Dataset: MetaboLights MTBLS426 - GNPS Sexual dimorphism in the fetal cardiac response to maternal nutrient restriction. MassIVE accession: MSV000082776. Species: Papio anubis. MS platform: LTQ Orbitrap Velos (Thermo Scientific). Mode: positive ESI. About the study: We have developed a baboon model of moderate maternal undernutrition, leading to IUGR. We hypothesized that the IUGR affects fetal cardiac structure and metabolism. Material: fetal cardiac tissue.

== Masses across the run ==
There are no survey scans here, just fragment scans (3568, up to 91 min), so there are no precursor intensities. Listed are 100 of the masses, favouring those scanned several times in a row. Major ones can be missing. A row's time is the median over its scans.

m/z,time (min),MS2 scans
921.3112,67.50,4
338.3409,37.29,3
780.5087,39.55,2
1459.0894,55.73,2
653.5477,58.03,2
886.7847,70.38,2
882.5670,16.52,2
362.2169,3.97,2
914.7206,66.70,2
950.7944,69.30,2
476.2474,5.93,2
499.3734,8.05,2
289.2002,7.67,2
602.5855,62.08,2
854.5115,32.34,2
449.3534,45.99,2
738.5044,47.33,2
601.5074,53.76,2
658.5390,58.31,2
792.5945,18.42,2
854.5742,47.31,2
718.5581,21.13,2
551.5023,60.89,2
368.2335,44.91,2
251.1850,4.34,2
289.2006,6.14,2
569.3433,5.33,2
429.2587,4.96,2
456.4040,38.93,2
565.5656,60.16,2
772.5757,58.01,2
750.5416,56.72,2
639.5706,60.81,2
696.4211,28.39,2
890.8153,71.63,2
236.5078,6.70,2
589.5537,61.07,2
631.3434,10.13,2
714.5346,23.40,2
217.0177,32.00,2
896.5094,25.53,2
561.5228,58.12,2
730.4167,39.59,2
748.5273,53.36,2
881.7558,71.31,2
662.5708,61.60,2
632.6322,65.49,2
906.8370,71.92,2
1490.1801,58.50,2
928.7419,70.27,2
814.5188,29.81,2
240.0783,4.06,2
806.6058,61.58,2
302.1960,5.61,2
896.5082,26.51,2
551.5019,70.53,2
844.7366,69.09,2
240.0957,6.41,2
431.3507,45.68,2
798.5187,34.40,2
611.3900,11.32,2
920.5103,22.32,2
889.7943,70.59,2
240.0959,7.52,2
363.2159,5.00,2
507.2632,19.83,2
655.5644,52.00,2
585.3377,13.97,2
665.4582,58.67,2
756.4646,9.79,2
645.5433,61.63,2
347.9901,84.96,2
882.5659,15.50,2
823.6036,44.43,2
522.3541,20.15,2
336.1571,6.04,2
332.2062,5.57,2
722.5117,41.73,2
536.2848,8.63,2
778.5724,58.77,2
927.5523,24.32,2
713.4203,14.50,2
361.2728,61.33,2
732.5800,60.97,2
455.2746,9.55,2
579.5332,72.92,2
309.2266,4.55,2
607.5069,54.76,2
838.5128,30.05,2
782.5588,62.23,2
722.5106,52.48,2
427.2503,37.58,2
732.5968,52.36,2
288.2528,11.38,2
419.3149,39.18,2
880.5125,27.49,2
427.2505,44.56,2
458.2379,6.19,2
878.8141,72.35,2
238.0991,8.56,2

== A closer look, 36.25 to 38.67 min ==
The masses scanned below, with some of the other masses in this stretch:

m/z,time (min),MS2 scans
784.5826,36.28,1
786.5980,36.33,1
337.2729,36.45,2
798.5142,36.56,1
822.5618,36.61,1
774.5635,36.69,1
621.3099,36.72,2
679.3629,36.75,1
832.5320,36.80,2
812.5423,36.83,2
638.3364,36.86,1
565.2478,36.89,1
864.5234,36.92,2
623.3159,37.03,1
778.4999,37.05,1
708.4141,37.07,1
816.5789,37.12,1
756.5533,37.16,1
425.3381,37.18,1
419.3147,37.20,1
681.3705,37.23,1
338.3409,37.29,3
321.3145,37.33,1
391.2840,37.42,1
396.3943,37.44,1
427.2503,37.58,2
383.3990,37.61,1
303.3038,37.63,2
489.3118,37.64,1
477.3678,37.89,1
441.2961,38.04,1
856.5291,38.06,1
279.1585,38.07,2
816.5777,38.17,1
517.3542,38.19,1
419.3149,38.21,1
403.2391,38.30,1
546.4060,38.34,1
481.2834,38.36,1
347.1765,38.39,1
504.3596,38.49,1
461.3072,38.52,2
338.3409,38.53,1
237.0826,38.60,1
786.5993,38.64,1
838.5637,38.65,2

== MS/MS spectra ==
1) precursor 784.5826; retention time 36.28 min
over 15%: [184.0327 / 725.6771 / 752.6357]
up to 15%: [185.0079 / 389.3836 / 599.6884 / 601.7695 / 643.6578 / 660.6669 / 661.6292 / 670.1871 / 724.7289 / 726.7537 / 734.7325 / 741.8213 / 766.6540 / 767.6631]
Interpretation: Tentative composition C44H83NO8P+.

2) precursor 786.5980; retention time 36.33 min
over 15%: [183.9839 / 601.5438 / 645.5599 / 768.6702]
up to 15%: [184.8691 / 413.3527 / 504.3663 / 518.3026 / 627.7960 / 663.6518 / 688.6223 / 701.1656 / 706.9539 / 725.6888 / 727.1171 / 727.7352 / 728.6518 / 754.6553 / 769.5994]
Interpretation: Tentative composition C44H85NO8P+. Some main peaks are unassigned, so the spectrum may be mixed.

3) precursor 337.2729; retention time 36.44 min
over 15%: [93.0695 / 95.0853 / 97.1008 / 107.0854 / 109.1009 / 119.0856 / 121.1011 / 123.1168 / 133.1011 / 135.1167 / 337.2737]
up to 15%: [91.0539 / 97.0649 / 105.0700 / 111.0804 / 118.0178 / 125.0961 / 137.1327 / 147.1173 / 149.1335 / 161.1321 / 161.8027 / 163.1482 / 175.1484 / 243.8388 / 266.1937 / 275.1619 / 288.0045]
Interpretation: Tentatively the lipid MG 18:2 (C21H38O4, [M+H-H2O]+). Confidence 0.70.
Assigned peaks:
m/z 337.2737 C21H37O3+ (precursor)
m/z 175.1484 C13H19+
m/z 163.1482 C12H19+
m/z 161.1321 C12H17+
m/z 147.1173 C11H15+
m/z 137.1327 C10H17+
m/z 135.1167 C10H15+
m/z 133.1011 C10H13+
m/z 125.0961 C8H13O+
m/z 123.1168 C9H15+
m/z 121.1011 C9H13+
m/z 119.0856 C9H11+
m/z 111.0804 C7H11O+
m/z 109.1009 C8H13+
m/z 107.0854 C8H11+
m/z 105.0700 C8H9+
m/z 97.1008 C7H13+
m/z 97.0649 C6H9O+
m/z 95.0853 C7H11+
m/z 93.0695 C7H9+
m/z 91.0539 C7H7+

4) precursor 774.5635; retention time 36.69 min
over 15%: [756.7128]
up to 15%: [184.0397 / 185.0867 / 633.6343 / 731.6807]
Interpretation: Tentative composition C42H81NO9P+. Some main peaks are unassigned, so the spectrum may be mixed.

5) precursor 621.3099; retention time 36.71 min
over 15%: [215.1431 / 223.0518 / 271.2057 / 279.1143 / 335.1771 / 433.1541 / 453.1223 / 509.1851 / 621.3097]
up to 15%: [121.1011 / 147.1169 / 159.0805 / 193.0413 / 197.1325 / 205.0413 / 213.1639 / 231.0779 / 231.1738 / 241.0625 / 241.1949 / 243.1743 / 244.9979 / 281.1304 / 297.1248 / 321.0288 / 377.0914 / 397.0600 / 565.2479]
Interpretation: C33H51O7P2+; most likely C33H50O7P2 as [M+H]+. No structure assigned. Confidence 0.96.
Assigned peaks:
m/z 621.3097 C33H51O7P2+ (precursor)
m/z 565.2479 C29H43O7P2+
m/z 509.1851 C25H35O7P2+
m/z 453.1223 C21H27O7P2+
m/z 433.1541 C19H31O7P2+
m/z 397.0600 C17H19O7P2+
m/z 377.0914 C15H23O7P2+
m/z 335.1771 C19H28O3P+
m/z 297.1248 C15H22O4P+
m/z 279.1143 C15H20O3P+
m/z 271.2057 C19H27O+
m/z 243.1743 C17H23O+
m/z 241.1949 C18H25+
m/z 223.0518 C11H12O3P+
m/z 215.1431 C15H19O+
m/z 213.1639 C16H21+
m/z 159.0805 C11H11O+
m/z 147.1169 C11H15+

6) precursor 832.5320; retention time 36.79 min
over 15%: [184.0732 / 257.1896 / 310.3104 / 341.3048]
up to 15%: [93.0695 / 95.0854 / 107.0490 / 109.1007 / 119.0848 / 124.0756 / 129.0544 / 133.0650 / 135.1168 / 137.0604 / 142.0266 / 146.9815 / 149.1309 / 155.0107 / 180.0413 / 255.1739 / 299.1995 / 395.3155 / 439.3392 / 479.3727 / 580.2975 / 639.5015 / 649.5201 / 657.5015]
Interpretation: [M+H]+ of C43H78NO12P; a weak lead is CCCCCCCCCCCCCCCCCC(=O)OCC(COP(=O)(O)OCCN)OC(=O)CCCC=CCC1C2CC(OO2)C1C=CC(CCCCC)OO or something close to it. Confidence 0.58.
Assigned peaks:
m/z 657.5015 C41H70O4P+
m/z 580.2975 C27H49O11P+•
m/z 479.3727 C29H51O5+
m/z 395.3155 C24H43O4+
m/z 341.3048 C21H41O3+
m/z 310.3104 C20H40NO+
m/z 299.1995 C20H27O2+
m/z 257.1896 C18H25O+
m/z 184.0732 C5H15NO4P+
m/z 155.0107 C3H8O5P+
m/z 142.0266 C2H9NO4P+
m/z 124.0756 C7H10NO+
m/z 95.0854 C7H11+
m/z 93.0695 C7H9+
Structure candidates for C43H78NO12P [M+H]+, most likely first:
CCCCCCCCCCCCCCCCCC(=O)OCC(COP(=O)(O)OCCN)OC(=O)CCCC=CCC1C2CC(OO2)C1C=CC(CCCCC)OO 20%
CCC=CCC(O)C=CC1OC(O)CC(O)C1CC=CCCCC(=O)OC(COC(=O)CCCCCCCCCCCCCCCCC)COP(=O)(O)OCCN 6%
CCCCCCC=CCCCCCCCCCC(=O)OC(COC(=O)CCCC=CCC1C(O)CC(O)OC1C=CC(O)CCCCC)COP(=O)(O)OCCN 5%
other 69%

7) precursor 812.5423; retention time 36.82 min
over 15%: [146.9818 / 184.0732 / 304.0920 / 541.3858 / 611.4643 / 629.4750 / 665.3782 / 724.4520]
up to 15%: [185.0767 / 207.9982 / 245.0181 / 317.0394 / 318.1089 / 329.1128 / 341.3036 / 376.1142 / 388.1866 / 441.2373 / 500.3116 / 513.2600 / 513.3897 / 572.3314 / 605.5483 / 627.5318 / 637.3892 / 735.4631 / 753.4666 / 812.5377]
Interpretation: Tentative composition C44H79NO10P+. This spectrum alone may not be enough to confirm it. Confidence 0.67.
Assigned peaks:
m/z 812.5377 C44H79NO10P+ (precursor)
m/z 753.4666 C41H70O10P+
m/z 724.4520 C39H67NO9P+
m/z 627.5318 C41H71O4+
m/z 572.3314 C29H51NO8P+
m/z 513.2600 C26H42O8P+
m/z 500.3116 C26H47NO6P+
m/z 388.1866 C18H31NO6P+
m/z 376.1142 C15H23NO8P+
m/z 184.0732 C5H15NO4P+

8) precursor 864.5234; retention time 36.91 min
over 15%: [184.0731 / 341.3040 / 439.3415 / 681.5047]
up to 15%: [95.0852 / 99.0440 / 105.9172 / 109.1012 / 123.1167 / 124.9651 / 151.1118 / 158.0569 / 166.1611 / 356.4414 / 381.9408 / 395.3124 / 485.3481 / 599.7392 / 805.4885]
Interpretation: By mass alone: 123.1167 C9H15+, 99.0440 C5H7O2+, 95.0852 C7H11+.

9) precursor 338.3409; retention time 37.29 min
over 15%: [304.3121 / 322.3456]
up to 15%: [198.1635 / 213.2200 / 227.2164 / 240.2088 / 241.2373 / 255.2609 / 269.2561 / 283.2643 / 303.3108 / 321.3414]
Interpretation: Tentative composition C22H44NO+.

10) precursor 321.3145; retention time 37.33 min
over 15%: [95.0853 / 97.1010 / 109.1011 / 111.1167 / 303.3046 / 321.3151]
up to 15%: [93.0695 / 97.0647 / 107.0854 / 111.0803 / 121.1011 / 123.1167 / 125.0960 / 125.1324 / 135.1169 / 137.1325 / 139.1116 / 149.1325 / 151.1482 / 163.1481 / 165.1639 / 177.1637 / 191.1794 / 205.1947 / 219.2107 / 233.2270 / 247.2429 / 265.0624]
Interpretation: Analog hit: Lactobacillic acid | CCCCCCC1CC1CCCCCCCCCC(=O)O | [M+H-H2O]+ | delta +42.0470 | +C3H6. Ion formula C22H41O+.
Assigned peaks:
m/z 321.3151 C22H41O+ (precursor)
m/z 303.3046 C22H39+
m/z 247.2429 C18H31+
m/z 233.2270 C17H29+
m/z 219.2107 C16H27+
m/z 205.1947 C15H25+
m/z 191.1794 C14H23+
m/z 177.1637 C13H21+
m/z 165.1639 C12H21+
m/z 163.1481 C12H19+
m/z 151.1482 C11H19+
m/z 149.1325 C11H17+
m/z 139.1116 C9H15O+
m/z 137.1325 C10H17+
m/z 135.1169 C10H15+
m/z 125.1324 C9H17+
m/z 125.0960 C8H13O+
m/z 123.1167 C9H15+
m/z 121.1011 C9H13+
m/z 111.1167 C8H15+
m/z 111.0803 C7H11O+
m/z 109.1011 C8H13+
m/z 107.0854 C8H11+
m/z 97.1010 C7H13+
m/z 97.0647 C6H9O+
m/z 95.0853 C7H11+
m/z 93.0695 C7H9+

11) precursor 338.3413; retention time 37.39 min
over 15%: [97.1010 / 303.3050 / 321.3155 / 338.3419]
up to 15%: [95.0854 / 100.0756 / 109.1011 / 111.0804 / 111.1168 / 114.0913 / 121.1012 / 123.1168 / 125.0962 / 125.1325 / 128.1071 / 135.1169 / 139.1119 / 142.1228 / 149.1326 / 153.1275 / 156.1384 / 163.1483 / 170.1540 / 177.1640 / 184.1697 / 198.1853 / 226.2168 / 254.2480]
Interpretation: C22H43NO, seen as [M+H]+: FA 22:1 amide.
Assigned peaks:
m/z 338.3419 C22H44NO+ (precursor)
m/z 321.3155 C22H41O+
m/z 303.3050 C22H39+
m/z 254.2480 C16H32NO+
m/z 226.2168 C14H28NO+
m/z 198.1853 C12H24NO+
m/z 184.1697 C11H22NO+
m/z 177.1640 C13H21+
m/z 170.1540 C10H20NO+
m/z 163.1483 C12H19+
m/z 156.1384 C9H18NO+
m/z 153.1275 C10H17O+
m/z 149.1326 C11H17+
m/z 142.1228 C8H16NO+
m/z 139.1119 C9H15O+
m/z 135.1169 C10H15+
m/z 128.1071 C7H14NO+
m/z 125.1325 C9H17+
m/z 123.1168 C9H15+
m/z 121.1012 C9H13+
m/z 114.0913 C6H12NO+
m/z 111.1168 C8H15+
m/z 109.1011 C8H13+
m/z 97.1010 C7H13+

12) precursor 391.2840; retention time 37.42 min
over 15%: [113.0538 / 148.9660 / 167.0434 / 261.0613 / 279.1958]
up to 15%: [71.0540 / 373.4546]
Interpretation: Tentative composition C24H39O4+. Some main peaks are unassigned, so the spectrum may be mixed.

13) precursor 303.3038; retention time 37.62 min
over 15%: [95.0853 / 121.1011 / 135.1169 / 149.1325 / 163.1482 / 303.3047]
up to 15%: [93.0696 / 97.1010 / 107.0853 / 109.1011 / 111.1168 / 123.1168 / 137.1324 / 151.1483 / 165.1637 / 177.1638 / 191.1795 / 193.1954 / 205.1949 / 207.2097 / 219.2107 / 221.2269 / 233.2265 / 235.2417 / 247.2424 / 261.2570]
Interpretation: Ion formula C22H39+; adduct and structure open. Confidence 1.00.
Assigned peaks:
m/z 303.3047 C22H39+ (precursor)
m/z 261.2570 C19H33+
m/z 247.2424 C18H31+
m/z 233.2265 C17H29+
m/z 221.2269 C16H29+
m/z 219.2107 C16H27+
m/z 205.1949 C15H25+
m/z 191.1795 C14H23+
m/z 177.1638 C13H21+
m/z 165.1637 C12H21+
m/z 163.1482 C12H19+
m/z 151.1483 C11H19+
m/z 149.1325 C11H17+
m/z 137.1324 C10H17+
m/z 135.1169 C10H15+
m/z 123.1168 C9H15+
m/z 121.1011 C9H13+
m/z 111.1168 C8H15+
m/z 109.1011 C8H13+
m/z 107.0853 C8H11+
m/z 97.1010 C7H13+
m/z 95.0853 C7H11+
m/z 93.0696 C7H9+
Structure candidates for C22H38 [M+H]+, most likely first:
CCC=CCC=CCC=CCC=CCCCCCCCCC (in silico) 11%
other 89%

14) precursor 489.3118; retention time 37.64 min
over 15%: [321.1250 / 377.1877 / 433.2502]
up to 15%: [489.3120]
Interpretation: C29H46O4P+; most likely C29H45O4P as [M+H]+. No structure assigned. Confidence 0.92.
Assigned peaks:
m/z 489.3120 C29H46O4P+ (precursor)
m/z 433.2502 C25H38O4P+
m/z 377.1877 C21H30O4P+
m/z 321.1250 C17H22O4P+
Structure candidates for C29H45O4P [M+H]+, most likely first:
bis(2,4-ditert-butylphenyl) methyl phosphate, COP(=O)(Oc1ccc(C(C)(C)C)cc1C(C)(C)C)Oc1ccc(C(C)(C)C)cc1C(C)(C)C 20%
other 80%

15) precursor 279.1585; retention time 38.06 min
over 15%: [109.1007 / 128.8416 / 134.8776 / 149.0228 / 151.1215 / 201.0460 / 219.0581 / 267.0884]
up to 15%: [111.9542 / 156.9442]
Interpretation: C16H23O4+; most likely C16H22O4 as [M+H]+. No structure assigned.

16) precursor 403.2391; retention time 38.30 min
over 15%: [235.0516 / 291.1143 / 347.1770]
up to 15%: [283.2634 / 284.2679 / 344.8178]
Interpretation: C24H36O3P+; most likely C24H35O3P as [M+H]+. No structure assigned. Confidence 0.95.
Assigned peaks:
m/z 347.1770 C20H28O3P+
m/z 291.1143 C16H20O3P+
m/z 235.0516 C12H12O3P+
Structure candidates for C24H35O3P [M+H]+, most likely first:
CC(C)(C)c1ccc(OP(O)Oc2ccc(C(C)(C)C)cc2C(C)(C)C)cc1 12%
CC(C)(C)c1ccc(OP(O)Oc2ccccc2C(C)(C)C)c(C(C)(C)C)c1 9%
CCCCOP(Oc1ccc(C(C)(C)C)cc1)Oc1ccc(C(C)(C)C)cc1 (in silico) 4%
other 75%

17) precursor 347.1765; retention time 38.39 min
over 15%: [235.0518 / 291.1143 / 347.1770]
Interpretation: C20H28O3P+; most likely C20H27O3P as [M+H]+. No structure assigned. Confidence 0.98.
Assigned peaks:
m/z 347.1770 C20H28O3P+ (precursor)
m/z 291.1143 C16H20O3P+
m/z 235.0518 C12H12O3P+
Structure candidates for C20H27O3P [M+H]+, most likely first:
CC(C)(C)c1ccc(O[PH](=O)Oc2ccc(C(C)(C)C)cc2)cc1 (in silico) 11%
bis(4-butan-2-ylphenyl) hydrogen phosphite, CCC(C)c1ccc(OP(O)Oc2ccc(C(C)CC)cc2)cc1 6%
bis(3-tert-butylphenyl) hydrogen phosphite, CC(C)(C)c1cccc(OP(O)Oc2cccc(C(C)(C)C)c2)c1 4%
CC(C)(C)c1ccccc1O[PH](=O)Oc1ccccc1C(C)(C)C (in silico) 3%
(4-tert-butylphenoxy)-(4-tert-butylphenyl)phosphinic acid, CC(C)(C)c1ccc(OP(=O)(O)c2ccc(C(C)(C)C)cc2)cc1 3%
other 73%

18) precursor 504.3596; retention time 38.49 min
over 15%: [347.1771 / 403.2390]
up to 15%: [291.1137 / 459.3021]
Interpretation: [M+NH4]+ of C30H47O3P; best candidate, uncertain: bis(2,4-ditert-butylphenyl) ethyl phosphite, CCOP(Oc1ccc(C(C)(C)C)cc1C(C)(C)C)Oc1ccc(C(C)(C)C)cc1C(C)(C)C. Confidence 0.61.
Assigned peaks:
m/z 459.3021 C28H44O3P+
m/z 403.2390 C24H36O3P+
m/z 347.1771 C20H28O3P+
m/z 291.1137 C16H20O3P+
Structure candidates for C30H47O3P [M+NH4]+, most likely first:
bis(2,4-ditert-butylphenyl) ethyl phosphite, CCOP(Oc1ccc(C(C)(C)C)cc1C(C)(C)C)Oc1ccc(C(C)(C)C)cc1C(C)(C)C 61%
other 39%

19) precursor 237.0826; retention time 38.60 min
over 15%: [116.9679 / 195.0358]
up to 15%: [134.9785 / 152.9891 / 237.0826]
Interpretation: Reads as inorganic or metal-containing ion. Confidence 0.93.

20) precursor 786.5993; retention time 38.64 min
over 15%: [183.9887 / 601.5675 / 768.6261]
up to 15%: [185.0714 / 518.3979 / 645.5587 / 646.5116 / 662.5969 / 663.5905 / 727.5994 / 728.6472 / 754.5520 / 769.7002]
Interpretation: Tentative composition C44H85NO8P+.

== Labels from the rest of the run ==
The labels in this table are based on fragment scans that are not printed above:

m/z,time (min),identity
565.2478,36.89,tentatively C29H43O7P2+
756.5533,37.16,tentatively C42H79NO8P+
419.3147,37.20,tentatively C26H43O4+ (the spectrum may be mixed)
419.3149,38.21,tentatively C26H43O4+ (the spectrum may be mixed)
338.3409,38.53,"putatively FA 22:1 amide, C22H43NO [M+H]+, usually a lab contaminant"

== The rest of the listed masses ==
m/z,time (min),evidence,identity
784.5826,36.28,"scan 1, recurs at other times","tentatively C44H83NO8P+ (perhaps background, or a peak's tail)"
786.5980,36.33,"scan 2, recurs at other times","tentatively C44H85NO8P+ (the spectrum may be mixed) (perhaps background, or a peak's tail)"
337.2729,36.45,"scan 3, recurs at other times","tentatively MG 18:2, C21H38O4 [M+H-H2O]+ (perhaps background, or a peak's tail)"
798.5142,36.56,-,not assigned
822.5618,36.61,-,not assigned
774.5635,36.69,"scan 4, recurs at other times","tentatively C42H81NO9P+ (the spectrum may be mixed) (perhaps background, or a peak's tail)"
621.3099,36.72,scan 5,probably C33H50O7P2 [M+H]+
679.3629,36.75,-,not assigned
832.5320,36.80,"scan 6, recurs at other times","tentatively CCCCCCCCCCCCCCCCCC(=O)OCC(COP(=O)(O)OCCN)OC(=O)CCCC=CCC1C2CC(OO2)C1C=CC(CCCCC)OO or an isomer, C43H78NO12P [M+H]+ (perhaps background, or a peak's tail)"
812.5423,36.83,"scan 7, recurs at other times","tentatively C44H79NO10P+ (perhaps background, or a peak's tail)"
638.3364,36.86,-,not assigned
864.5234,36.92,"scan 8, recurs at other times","not assigned (perhaps background, or a peak's tail)"
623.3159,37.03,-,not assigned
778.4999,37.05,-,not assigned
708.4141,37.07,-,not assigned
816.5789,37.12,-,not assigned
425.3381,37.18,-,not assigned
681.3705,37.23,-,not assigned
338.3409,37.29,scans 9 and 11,"putatively FA 22:1 amide, C22H43NO [M+H]+, usually a lab contaminant"
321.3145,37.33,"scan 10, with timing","probably [M+H-NH3]+ of the molecule that gives 338.3409 (putatively FA 22:1 amide), usually a lab contaminant"
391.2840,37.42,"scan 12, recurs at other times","tentatively C24H39O4+ (the spectrum may be mixed) (perhaps background, or a peak's tail)"
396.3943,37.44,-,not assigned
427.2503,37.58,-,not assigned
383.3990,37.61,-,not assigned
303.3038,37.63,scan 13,C22H39+
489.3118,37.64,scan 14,probably C29H45O4P [M+H]+
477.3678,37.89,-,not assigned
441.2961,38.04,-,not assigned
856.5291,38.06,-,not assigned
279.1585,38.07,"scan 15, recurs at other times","probably C16H22O4 [M+H]+ (perhaps background, or a peak's tail)"
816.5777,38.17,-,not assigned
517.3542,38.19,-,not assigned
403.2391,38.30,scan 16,probably C24H35O3P [M+H]+
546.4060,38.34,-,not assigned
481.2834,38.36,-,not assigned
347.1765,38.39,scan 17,probably C20H27O3P [M+H]+
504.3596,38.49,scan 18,"tentatively bis(2,4-ditert-butylphenyl) ethyl phosphite, C30H47O3P [M+NH4]+, usually a lab contaminant"
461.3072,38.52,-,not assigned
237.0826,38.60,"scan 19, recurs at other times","probably an inorganic or metal-containing ion (perhaps background, or a peak's tail)"
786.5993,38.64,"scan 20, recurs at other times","tentatively C44H85NO8P+ (perhaps background, or a peak's tail)"
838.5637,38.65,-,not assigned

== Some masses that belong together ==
- At 37.29 min, 2 masses probably come from one molecule, putatively FA 22:1 amide (C22H43NO), usually a lab contaminant: 338.3409 [M+H]+ and 321.3145 [M+H-NH3]+.